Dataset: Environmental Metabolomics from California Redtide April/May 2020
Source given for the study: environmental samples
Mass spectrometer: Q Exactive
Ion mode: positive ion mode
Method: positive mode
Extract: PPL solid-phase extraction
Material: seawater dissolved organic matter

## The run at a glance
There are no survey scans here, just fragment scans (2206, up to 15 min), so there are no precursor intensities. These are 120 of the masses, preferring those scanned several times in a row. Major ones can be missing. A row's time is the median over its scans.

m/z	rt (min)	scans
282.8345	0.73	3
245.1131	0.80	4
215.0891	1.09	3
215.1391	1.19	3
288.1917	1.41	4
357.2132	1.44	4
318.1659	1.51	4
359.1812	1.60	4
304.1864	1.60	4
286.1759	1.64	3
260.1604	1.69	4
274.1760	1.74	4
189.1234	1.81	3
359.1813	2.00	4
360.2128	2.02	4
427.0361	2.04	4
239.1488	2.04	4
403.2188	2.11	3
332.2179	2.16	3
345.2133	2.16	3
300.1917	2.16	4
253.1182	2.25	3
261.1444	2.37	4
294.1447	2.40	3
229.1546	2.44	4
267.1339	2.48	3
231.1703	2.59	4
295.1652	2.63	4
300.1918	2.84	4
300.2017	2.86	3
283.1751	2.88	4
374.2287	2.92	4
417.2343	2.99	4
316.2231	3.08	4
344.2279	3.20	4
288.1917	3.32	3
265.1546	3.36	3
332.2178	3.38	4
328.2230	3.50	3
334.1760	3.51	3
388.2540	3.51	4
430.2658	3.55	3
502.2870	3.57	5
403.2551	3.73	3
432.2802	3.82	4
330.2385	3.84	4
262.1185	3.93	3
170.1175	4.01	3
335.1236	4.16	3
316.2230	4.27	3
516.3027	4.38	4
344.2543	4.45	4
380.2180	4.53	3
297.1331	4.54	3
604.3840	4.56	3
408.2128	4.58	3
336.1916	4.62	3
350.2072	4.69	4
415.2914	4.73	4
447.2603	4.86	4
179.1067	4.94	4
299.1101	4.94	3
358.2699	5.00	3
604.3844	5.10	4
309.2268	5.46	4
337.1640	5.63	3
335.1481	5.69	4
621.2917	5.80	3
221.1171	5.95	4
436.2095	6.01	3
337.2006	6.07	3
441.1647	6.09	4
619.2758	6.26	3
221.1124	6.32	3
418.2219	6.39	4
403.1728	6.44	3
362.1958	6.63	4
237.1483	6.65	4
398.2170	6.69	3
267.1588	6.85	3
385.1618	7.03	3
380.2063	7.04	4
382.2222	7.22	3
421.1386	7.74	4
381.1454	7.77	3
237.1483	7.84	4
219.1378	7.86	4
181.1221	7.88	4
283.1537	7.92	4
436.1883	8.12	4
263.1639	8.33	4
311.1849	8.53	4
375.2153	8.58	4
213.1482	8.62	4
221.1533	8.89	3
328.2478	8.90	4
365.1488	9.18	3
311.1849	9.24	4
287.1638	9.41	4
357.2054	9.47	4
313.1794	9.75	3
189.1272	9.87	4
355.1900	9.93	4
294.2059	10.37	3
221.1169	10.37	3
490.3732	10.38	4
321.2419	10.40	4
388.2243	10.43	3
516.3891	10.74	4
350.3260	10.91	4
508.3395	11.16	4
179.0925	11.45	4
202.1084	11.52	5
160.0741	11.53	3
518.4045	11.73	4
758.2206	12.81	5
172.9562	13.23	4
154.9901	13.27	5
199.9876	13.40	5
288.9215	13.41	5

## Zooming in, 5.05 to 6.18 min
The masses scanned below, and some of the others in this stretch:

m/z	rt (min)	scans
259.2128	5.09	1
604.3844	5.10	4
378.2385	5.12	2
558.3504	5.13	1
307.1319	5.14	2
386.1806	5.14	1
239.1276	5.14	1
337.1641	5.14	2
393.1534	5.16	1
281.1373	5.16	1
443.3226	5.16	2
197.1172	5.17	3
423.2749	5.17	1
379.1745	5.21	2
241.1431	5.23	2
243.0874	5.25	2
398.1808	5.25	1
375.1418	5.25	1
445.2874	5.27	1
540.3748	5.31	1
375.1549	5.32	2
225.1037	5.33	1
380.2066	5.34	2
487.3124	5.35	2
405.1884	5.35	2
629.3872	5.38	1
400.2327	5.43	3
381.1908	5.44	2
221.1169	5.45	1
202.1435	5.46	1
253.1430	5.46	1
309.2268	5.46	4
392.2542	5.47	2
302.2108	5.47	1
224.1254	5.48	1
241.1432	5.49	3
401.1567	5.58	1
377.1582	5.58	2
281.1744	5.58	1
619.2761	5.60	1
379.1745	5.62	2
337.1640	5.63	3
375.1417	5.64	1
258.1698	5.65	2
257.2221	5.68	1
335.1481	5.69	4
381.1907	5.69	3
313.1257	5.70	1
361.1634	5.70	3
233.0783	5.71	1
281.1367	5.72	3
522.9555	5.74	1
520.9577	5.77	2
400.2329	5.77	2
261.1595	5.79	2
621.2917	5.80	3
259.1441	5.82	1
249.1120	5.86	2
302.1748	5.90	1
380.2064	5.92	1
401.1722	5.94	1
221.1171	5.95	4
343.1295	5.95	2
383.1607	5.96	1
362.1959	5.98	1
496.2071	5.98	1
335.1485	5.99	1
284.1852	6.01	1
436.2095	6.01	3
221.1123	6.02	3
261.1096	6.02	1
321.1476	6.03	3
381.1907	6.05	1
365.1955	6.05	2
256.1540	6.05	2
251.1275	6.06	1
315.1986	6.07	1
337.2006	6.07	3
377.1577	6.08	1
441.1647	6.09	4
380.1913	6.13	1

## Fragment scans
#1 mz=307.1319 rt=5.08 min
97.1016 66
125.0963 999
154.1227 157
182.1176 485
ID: C12H23N2O5S+; most likely C12H22N2O5S as [M+H]+. No structure assigned. Estimated probability 0.98. Likely class: Carboxylic acids and derivatives.
Chance of each structure for C12H22N2O5S [M+H]+:
CCCCCC=CC(=O)NCC(=O)NCCS(=O)(=O)O (in silico), p=0.18
other, p=0.82
Assigned peaks:
97.1016 C7H13+
125.0963 C8H13O+
154.1227 C9H16NO+
182.1176 C10H16NO2+

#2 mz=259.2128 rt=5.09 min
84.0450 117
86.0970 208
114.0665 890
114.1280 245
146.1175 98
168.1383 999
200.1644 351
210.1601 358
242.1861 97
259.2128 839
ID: C12H27N4O2+; most likely C12H26N4O2 as [M+H]+. No structure assigned. Estimated probability 0.84. Likely class: Carboxylic acids and derivatives.
Assigned peaks:
84.0450 C4H6NO+
86.0970 C5H12N+
114.0665 C4H8N3O+
114.1280 C7H16N+
146.1175 C7H16NO2+
168.1383 C10H18NO+ (C2H9N3O lost)
200.1644 C11H22NO2+ (CH5N3 lost)
210.1601 C11H20N3O+
242.1861 C12H24N3O2+ (NH3 lost)
259.2128 precursor

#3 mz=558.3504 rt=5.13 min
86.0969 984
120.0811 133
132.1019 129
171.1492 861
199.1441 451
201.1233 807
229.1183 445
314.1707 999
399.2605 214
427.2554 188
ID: C26H48N5O8+; most likely C26H47N5O8 as [M+H]+. No structure assigned. Estimated probability 0.98.
Assigned peaks:
86.0969 C5H12N+
120.0811 C8H10N+
132.1019 C6H14NO2+
171.1492 C9H19N2O+
199.1441 C10H19N2O2+
201.1233 C9H17N2O3+
229.1183 C10H17N2O4+
314.1707 C14H24N3O5+
399.2605 C19H35N4O5+
427.2554 C20H35N4O6+

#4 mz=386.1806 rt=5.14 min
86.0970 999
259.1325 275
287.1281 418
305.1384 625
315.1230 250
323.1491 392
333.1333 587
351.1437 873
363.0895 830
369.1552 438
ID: Composition C18H28NO8+; not identified further. Estimated probability 1.00.
Assigned peaks:
259.1325 C16H19O3+
287.1281 C17H19O4+
305.1384 C17H21O5+
315.1230 C18H19O5+
323.1491 C17H23O6+ (CH5NO2 lost)
333.1333 C18H21O6+ (2 H2O + NH3 lost)
351.1437 C18H23O7+ (H2O + NH3 lost)
369.1552 C18H25O8+ (NH3 lost)

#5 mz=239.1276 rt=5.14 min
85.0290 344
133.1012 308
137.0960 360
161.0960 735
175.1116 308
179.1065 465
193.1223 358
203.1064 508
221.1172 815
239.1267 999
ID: Level 3: related to the [M+H-H2O]+ ion of artemisinin, CC1CCC2C(C)C(=O)OC3OC4(C)CCC1C32OO4, with -C2H2 (-26.0157 Da). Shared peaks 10, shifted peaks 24. Ion formula C13H19O4+. Treat the relationship as a lead only.
Assigned peaks:
133.1012 C10H13+
137.0960 C9H13O+
161.0960 C11H13O+ (C2H6O3 lost)
175.1116 C12H15O+ (CH2O2 + H2O lost)
179.1065 C11H15O2+ (C2H4O2 lost)
193.1223 C12H17O2+ (CH2O2 lost)
203.1064 C13H15O2+ (2 H2O lost)
221.1172 C13H17O3+ (H2O lost)
239.1267 precursor

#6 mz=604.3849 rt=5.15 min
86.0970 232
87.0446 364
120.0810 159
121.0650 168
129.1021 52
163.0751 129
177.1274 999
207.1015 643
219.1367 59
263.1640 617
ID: Composition C34H54NO8+; not identified further. Estimated probability 0.98. Likely class: Benzene and substituted derivatives.
Assigned peaks:
87.0446 C4H7O2+
121.0650 C8H9O+
163.0751 C10H11O2+
177.1274 C12H17O+
207.1015 C12H15O3+
263.1640 C16H23O3+

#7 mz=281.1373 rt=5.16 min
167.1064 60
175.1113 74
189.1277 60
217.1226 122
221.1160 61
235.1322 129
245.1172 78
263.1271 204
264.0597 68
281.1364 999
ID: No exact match. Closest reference: parthenolide, C=C1C(=O)OC2C1CCC(C)=CCCC1(C)OC21 ([M+H]+ 249.1485), shifted by +31.9898 (+O2). (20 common, 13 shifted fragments) Ion C15H21O5+, neutral C15H20O5. The formula is firmer than the structure.
Assigned peaks:
175.1113 C12H15O+
189.1277 C13H17O+ (C2H4O4 lost)
217.1226 C14H17O2+ (CH2O2 + H2O lost)
235.1322 C14H19O3+ (CH2O2 lost)
245.1172 C15H17O3+ (2 H2O lost)
263.1271 C15H19O4+ (H2O lost)
281.1364 precursor

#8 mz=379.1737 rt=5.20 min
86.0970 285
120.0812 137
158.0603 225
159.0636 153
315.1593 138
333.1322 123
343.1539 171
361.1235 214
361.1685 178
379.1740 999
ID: Precursor loses 2 H2O to 343.1539, C2H6O to 333.1322, CH2O2 + H2O to 315.1593. By mass alone: 120.0812 C8H10N+, 86.0970 C5H12N+. Commonly read as 120.0812 (phenylalanine immonium), 86.0970 (leucine or isoleucine immonium), though other structures fit.

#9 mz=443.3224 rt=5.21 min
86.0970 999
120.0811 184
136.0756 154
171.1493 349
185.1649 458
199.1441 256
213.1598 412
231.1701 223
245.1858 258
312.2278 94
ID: C22H43N4O5+; most likely C22H42N4O5 as [M+H]+. No structure assigned. Estimated probability 0.97.
Assigned peaks:
86.0970 C5H12N+
120.0811 C8H10N+
136.0756 C8H10NO+
171.1493 C9H19N2O+
185.1649 C10H21N2O+
199.1441 C10H19N2O2+
213.1598 C11H21N2O2+
231.1701 C11H23N2O3+
245.1858 C12H25N2O3+
312.2278 C16H30N3O3+

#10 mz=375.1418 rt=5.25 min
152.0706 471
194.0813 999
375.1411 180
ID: Composition C18H24NaO7+; not identified further. This ion alone may not settle the call. Much of the strong signal is not assigned to this ion.

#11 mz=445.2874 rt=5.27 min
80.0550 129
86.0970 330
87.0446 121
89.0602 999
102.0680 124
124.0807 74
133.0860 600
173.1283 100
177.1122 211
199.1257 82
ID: By mass alone: 133.0860 C6H13O3+, 89.0602 C4H9O2+, 87.0446 C4H7O2+, 86.0970 C5H12N+. Commonly read as 133.0860 (polyethylene glycol unit), 89.0602 (polyethylene glycol unit), 86.0970 (leucine or isoleucine immonium), though other structures fit.

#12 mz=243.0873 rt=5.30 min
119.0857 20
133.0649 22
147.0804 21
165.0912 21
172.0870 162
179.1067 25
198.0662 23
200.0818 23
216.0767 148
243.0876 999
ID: [M+H]+ of C12H10N4O2; probably lumichrome, Cc1cc2nc3[nH]c(=O)[nH]c(=O)c3nc2cc1C or a near isomer. Estimated probability 0.87.
Assigned peaks:
119.0857 C9H11+
133.0649 C9H9O+
147.0804 C10H11O+ (C2N4O lost)
172.0870 C10H10N3+ (C2HNO2 lost)
198.0662 C11H8N3O+ (CH3NO lost)
200.0818 C11H10N3O+ (HNCO lost)
216.0767 C11H10N3O2+ (HCN lost)
243.0876 precursor

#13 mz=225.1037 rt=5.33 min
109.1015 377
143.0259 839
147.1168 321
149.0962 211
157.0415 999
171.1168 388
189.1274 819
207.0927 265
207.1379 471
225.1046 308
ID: C13H18ClO+; most likely C13H17ClO as [M+H]+. No structure assigned. Estimated probability 0.89.
Assigned peaks:
109.1015 C8H13+
143.0259 C7H8ClO+ (C6H10 lost)
147.1168 C11H15+ (C2H3ClO lost)
149.0962 C10H13O+ (C3H5Cl lost)
157.0415 C8H10ClO+ (C5H8 lost)
171.1168 C13H15+
189.1274 C13H17O+ (HCl lost)
225.1046 precursor

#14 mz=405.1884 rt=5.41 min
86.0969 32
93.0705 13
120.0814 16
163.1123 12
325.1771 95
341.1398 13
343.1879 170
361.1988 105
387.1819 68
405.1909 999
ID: Precursor loses CO2 to 361.1988. By mass alone: 163.1123 C11H15O+, 120.0814 C8H10N+, 93.0705 C7H9+, 86.0969 C5H12N+. Commonly read as 86.0969 (leucine or isoleucine immonium), though other structures fit.

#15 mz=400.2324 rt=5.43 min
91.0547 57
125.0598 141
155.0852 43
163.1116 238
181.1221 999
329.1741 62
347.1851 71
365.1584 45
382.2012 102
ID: C20H34NO7+; most likely C20H30O7 as [M+NH4]+. No structure assigned. Estimated probability 0.82.
Assigned peaks:
91.0547 C7H7+
125.0598 C7H9O2+
155.0852 C12H11+
163.1116 C11H15O+
181.1221 C11H17O2+
329.1741 C20H25O4+
347.1851 C20H27O5+ (2 H2O + NH3 lost)

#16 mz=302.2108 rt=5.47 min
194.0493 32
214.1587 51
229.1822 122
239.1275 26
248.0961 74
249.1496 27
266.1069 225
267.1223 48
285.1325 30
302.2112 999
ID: No annotation.

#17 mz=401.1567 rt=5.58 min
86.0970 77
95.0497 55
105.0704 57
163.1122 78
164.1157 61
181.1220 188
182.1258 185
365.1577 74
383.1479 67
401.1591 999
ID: Precursor loses H2O to 383.1479. By mass alone: 163.1122 C11H15O+, 105.0704 C8H9+, 95.0497 C6H7O+, 86.0970 C5H12N+. Commonly read as 86.0970 (leucine or isoleucine immonium), though other structures fit.

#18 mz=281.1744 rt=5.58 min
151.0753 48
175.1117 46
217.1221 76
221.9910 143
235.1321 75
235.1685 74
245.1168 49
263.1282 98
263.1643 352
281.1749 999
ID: C16H25O4+; most likely C16H24O4 as [M+H]+. No structure assigned. Estimated probability 0.83.
Assigned peaks:
151.0753 C9H11O2+
175.1117 C12H15O+
217.1221 C14H17O2+
263.1643 C16H23O3+ (H2O lost)
281.1749 precursor

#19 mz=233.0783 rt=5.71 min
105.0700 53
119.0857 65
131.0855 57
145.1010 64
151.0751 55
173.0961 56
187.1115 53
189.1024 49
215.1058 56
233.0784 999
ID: C11H14NaO4+; most likely C11H14O4 as [M+Na]+. No structure assigned. Estimated probability 0.74.
Assigned peaks:
105.0700 C8H9+
119.0857 C9H11+
131.0855 C10H11+
151.0751 C9H11O2+ (C2H3NaO2 lost)
233.0784 precursor

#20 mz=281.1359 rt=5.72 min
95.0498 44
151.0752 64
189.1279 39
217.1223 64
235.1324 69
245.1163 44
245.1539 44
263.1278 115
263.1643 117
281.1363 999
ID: Best ion formula, uncertain: C13H22NaO5+. This ion alone may not settle the call. Estimated probability 0.87.
Assigned peaks:
95.0498 C6H7O+
151.0752 C9H11O2+
189.1279 C13H17O+
281.1363 precursor

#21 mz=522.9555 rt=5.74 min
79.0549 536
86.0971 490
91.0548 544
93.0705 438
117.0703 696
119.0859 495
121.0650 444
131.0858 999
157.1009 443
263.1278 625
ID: By mass alone: 157.1009 C12H13+, 131.0858 C10H11+, 121.0650 C8H9O+, 119.0859 C9H11+, 117.0703 C9H9+, 93.0705 C7H9+, 91.0548 C7H7+, 86.0971 C5H12N+, 79.0549 C6H7+. Commonly read as 91.0548 (benzyl or tropylium), 86.0971 (leucine or isoleucine immonium), though other structures fit.

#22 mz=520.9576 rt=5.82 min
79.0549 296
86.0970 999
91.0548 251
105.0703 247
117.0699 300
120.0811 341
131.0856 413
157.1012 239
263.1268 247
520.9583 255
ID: By mass alone: 157.1012 C12H13+, 131.0856 C10H11+, 120.0811 C8H10N+, 117.0699 C9H9+, 105.0703 C8H9+, 91.0548 C7H7+, 86.0970 C5H12N+, 79.0549 C6H7+. Commonly read as 120.0811 (phenylalanine immonium), 91.0548 (benzyl or tropylium), 86.0970 (leucine or isoleucine immonium), though other structures fit.

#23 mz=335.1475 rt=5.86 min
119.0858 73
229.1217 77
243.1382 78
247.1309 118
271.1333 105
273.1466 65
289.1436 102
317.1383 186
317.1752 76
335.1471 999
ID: Precursor loses H2O to 317.1383, CH2O2 to 289.1436, CH2O2 + H2O to 271.1333. By mass alone: 119.0858 C9H11+.

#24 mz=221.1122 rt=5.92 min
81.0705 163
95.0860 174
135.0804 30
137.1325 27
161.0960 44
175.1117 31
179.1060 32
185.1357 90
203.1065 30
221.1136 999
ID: Tentative formulas, best first: C11H22ClS+, score 0.10. Precursor loses HCl to 185.1357. By mass alone: 95.0860 C7H11+, 81.0705 C6H9+.

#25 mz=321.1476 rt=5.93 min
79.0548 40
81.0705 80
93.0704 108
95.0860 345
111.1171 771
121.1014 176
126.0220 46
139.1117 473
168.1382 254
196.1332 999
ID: Best ion formula, uncertain: C13H25N2O5S+. Estimated probability 0.70. Likely class: Carboxylic acids and derivatives.
Chance of each structure for C13H24N2O5S [M+H]+:
CCCCCCC=CC(=O)NCC(=O)NCCS(=O)(=O)O (in silico), p=0.14
other, p=0.86
Assigned peaks:
79.0548 C6H7+
81.0705 C6H9+
93.0704 C7H9+
95.0860 C7H11+
111.1171 C8H15+
121.1014 C9H13+
126.0220 C2H8NO3S+
139.1117 C9H15O+
168.1382 C10H18NO+
196.1332 C11H18NO2+

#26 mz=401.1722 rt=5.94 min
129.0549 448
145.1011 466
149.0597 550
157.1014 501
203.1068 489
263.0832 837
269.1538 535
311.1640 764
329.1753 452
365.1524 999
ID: Precursor loses 2 H2O to 365.1524. By mass alone: 157.1014 C12H13+, 145.1011 C11H13+, 129.0549 C6H9O3+.

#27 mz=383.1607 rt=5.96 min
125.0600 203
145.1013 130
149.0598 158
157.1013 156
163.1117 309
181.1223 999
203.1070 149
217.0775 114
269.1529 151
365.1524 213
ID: Best ion formula, uncertain: C16H28N2NaO5S+. This ion alone may not settle the call. Estimated probability 0.60.
Assigned peaks:
125.0600 C7H9O2+
145.1013 C11H13+
149.0598 C9H9O2+
157.1013 C12H13+
163.1117 C11H15O+
181.1223 C11H17O2+
203.1070 C13H15O2+
217.0775 C10H14N2NaS+
269.1529 C10H25N2O4S+
365.1524 C16H26N2NaO4S+ (H2O lost)

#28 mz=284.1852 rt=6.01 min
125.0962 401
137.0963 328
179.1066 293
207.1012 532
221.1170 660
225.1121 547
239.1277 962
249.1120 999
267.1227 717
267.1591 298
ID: C15H26NO4+; most likely C15H22O4 as [M+NH4]+. No structure assigned. Estimated probability 0.79.
Assigned peaks:
125.0962 C8H13O+
137.0963 C9H13O+
179.1066 C11H15O2+
207.1012 C12H15O3+
221.1170 C13H17O3+
225.1121 C12H17O4+ (C3H9N lost)
239.1277 C13H19O4+ (C2H7N lost)
267.1591 C15H23O4+ (NH3 lost)

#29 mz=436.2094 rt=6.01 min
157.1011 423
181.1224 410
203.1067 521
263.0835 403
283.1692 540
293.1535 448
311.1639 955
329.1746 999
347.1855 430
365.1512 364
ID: Probably not a sample metabolite as such: calcium adduct ion, CaC17H36N2O8+. Estimated probability 0.63.

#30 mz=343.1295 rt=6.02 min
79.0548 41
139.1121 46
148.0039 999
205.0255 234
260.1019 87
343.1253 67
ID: C13H24N2NaO5S+; most likely C13H24N2O5S as [M+Na]+. No structure assigned. Estimated probability 0.84. Likely class: Carboxylic acids and derivatives.
Chance of each structure for C13H24N2O5S [M+Na]+:
CCCCCCC=CC(=O)NCC(=O)NCCS(=O)(=O)O (in silico), p=0.15
other, p=0.85
Assigned peaks:
79.0548 C6H7+
139.1121 C9H15O+
205.0255 C4H10N2NaO4S+

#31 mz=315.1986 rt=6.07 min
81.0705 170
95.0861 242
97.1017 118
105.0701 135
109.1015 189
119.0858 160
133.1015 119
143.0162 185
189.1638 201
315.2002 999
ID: Tentative formulas, best first: C17H31O3S+, score 0.51. If C17H31O3S+: assigned ions: 189.1638 C14H21+, 143.0162 C6H7O2S+, 133.1015 C10H13+, 119.0858 C9H11+, 109.1015 C8H13+, 105.0701 C8H9+, 97.1017 C7H13+, 95.0861 C7H11+, 81.0705 C6H9+.

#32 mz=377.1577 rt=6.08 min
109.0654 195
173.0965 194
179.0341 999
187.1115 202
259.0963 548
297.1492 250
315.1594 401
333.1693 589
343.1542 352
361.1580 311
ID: Precursor loses CO2 to 333.1693. By mass alone: 109.0654 C7H9O+.

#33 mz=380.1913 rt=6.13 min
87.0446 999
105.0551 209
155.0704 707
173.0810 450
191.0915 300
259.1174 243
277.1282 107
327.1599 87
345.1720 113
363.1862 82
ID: [M+NH4]+ of C16H26O9; best candidate, uncertain: CC(O)CC(=O)OC(C)CC(=O)OC(C)CC(=O)OC(C)CC(=O)O. Estimated probability 0.69. Likely class: Carboxylic acids and derivatives.
Chance of each structure for C16H26O9 [M+NH4]+:
CC(O)CC(=O)OC(C)CC(=O)OC(C)CC(=O)OC(C)CC(=O)O, p=0.69
other, p=0.31
Assigned peaks:
87.0446 C4H7O2+
105.0551 C4H9O3+
155.0704 C8H11O3+
173.0810 C8H13O4+
191.0915 C8H15O5+
259.1174 C12H19O6+
277.1282 C12H21O7+

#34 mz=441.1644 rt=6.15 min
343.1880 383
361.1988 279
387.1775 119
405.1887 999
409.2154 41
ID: C20H31ClNaO7+; most likely C20H31ClO7 as [M+Na]+. No structure assigned. Estimated probability 0.86.
Assigned peaks:
343.1880 C19H28NaO4+ (CH3ClO3 lost)
361.1988 C19H30NaO5+ (CHClO2 lost)
405.1887 C20H30NaO7+ (HCl lost)

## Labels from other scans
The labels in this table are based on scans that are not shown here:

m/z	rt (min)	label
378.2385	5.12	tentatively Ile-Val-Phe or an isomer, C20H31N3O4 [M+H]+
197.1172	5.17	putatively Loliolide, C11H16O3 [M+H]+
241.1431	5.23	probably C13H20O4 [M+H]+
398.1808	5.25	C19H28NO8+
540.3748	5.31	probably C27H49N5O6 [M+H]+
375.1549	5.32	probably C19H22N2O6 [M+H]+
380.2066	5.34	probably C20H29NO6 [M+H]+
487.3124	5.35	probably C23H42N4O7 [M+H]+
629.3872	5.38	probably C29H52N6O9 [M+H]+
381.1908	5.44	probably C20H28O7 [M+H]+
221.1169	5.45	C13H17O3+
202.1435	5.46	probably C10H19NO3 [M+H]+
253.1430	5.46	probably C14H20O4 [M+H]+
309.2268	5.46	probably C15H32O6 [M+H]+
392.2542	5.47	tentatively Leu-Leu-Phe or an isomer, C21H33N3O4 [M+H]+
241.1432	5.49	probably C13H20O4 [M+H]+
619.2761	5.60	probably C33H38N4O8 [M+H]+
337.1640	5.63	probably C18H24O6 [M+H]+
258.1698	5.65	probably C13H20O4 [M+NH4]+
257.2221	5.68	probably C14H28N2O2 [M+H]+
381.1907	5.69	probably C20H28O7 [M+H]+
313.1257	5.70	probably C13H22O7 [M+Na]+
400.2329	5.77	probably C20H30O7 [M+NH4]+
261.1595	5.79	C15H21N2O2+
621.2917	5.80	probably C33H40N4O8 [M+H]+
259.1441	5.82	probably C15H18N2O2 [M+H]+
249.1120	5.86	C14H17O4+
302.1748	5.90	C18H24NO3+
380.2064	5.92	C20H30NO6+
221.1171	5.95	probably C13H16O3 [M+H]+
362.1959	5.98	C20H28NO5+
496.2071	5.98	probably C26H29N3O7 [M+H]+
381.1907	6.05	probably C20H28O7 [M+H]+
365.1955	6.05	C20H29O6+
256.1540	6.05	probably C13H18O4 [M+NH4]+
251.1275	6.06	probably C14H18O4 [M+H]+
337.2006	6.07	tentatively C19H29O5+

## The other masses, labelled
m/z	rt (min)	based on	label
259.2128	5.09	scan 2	probably C12H26N4O2 [M+H]+
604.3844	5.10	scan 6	C34H54NO8+
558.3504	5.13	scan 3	probably C26H47N5O8 [M+H]+
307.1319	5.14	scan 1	probably C12H22N2O5S [M+H]+
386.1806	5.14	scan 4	C18H28NO8+
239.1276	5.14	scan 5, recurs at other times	C13H19O4+ (perhaps background, or a peak's tail)
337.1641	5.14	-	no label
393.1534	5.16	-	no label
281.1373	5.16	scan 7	probably C15H20O5 [M+H]+
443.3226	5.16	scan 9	probably C22H42N4O5 [M+H]+
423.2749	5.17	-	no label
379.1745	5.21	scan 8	no label
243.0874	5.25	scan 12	likely lumichrome or an isomer, C12H10N4O2 [M+H]+
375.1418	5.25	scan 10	probably C18H24NaO7+ (the spectrum may be mixed)
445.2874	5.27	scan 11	no label
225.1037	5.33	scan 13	probably C13H17ClO [M+H]+
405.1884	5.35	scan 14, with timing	probably [M+Na]+ of the molecule that gives 400.2327 (C20H30O7)
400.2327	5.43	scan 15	probably C20H30O7 [M+NH4]+
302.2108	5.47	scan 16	no label
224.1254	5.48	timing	probably [M+Na]+ of the molecule that gives 202.1435 (C10H19NO3)
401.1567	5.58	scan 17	no label
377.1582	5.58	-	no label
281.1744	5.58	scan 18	probably C16H24O4 [M+H]+
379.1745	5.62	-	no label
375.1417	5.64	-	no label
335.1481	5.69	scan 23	no label
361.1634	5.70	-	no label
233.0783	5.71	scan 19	probably C11H14O4 [M+Na]+
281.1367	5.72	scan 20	tentatively C13H22NaO5+
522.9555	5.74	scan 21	no label
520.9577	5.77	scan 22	no label
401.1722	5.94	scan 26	no label
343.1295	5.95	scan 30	probably C13H24N2O5S [M+Na]+
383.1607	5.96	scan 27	tentatively C16H28N2NaO5S+
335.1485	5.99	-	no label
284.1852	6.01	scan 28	probably C15H22O4 [M+NH4]+
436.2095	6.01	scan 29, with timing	probably [M+NH4]+ of the molecule that gives 441.1647 (C20H31ClO7)
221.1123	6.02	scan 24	no label
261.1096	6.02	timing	probably [M+Na]+ of the molecule that gives 256.1540 (C13H18O4)
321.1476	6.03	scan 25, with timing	probably [M+H]+ of the molecule that gives 343.1295 (C13H24N2O5S)
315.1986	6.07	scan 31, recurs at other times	no label (perhaps background, or a peak's tail)
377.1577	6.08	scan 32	no label
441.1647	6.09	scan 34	probably C20H31ClO7 [M+Na]+
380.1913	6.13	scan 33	tentatively CC(O)CC(=O)OC(C)CC(=O)OC(C)CC(=O)OC(C)CC(=O)O, C16H26O9 [M+NH4]+

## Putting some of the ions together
- At 5.43 min, 2 masses probably come from one molecule, C20H30O7: 400.2327 [M+NH4]+ and 405.1884 [M+Na]+.
- At 5.46 min, 2 masses probably come from one molecule, C10H19NO3: 202.1435 [M+H]+ and 224.1254 [M+Na]+.
- At 5.95 min, 2 masses probably come from one molecule, C13H24N2O5S: 343.1295 [M+Na]+ and 321.1476 [M+H]+.
- At 6.05 min, 2 masses probably come from one molecule, C13H18O4: 256.1540 [M+NH4]+ and 261.1096 [M+Na]+.
- At 6.09 min, 2 masses probably come from one molecule, C20H31ClO7: 441.1647 [M+Na]+ and 436.2095 [M+NH4]+.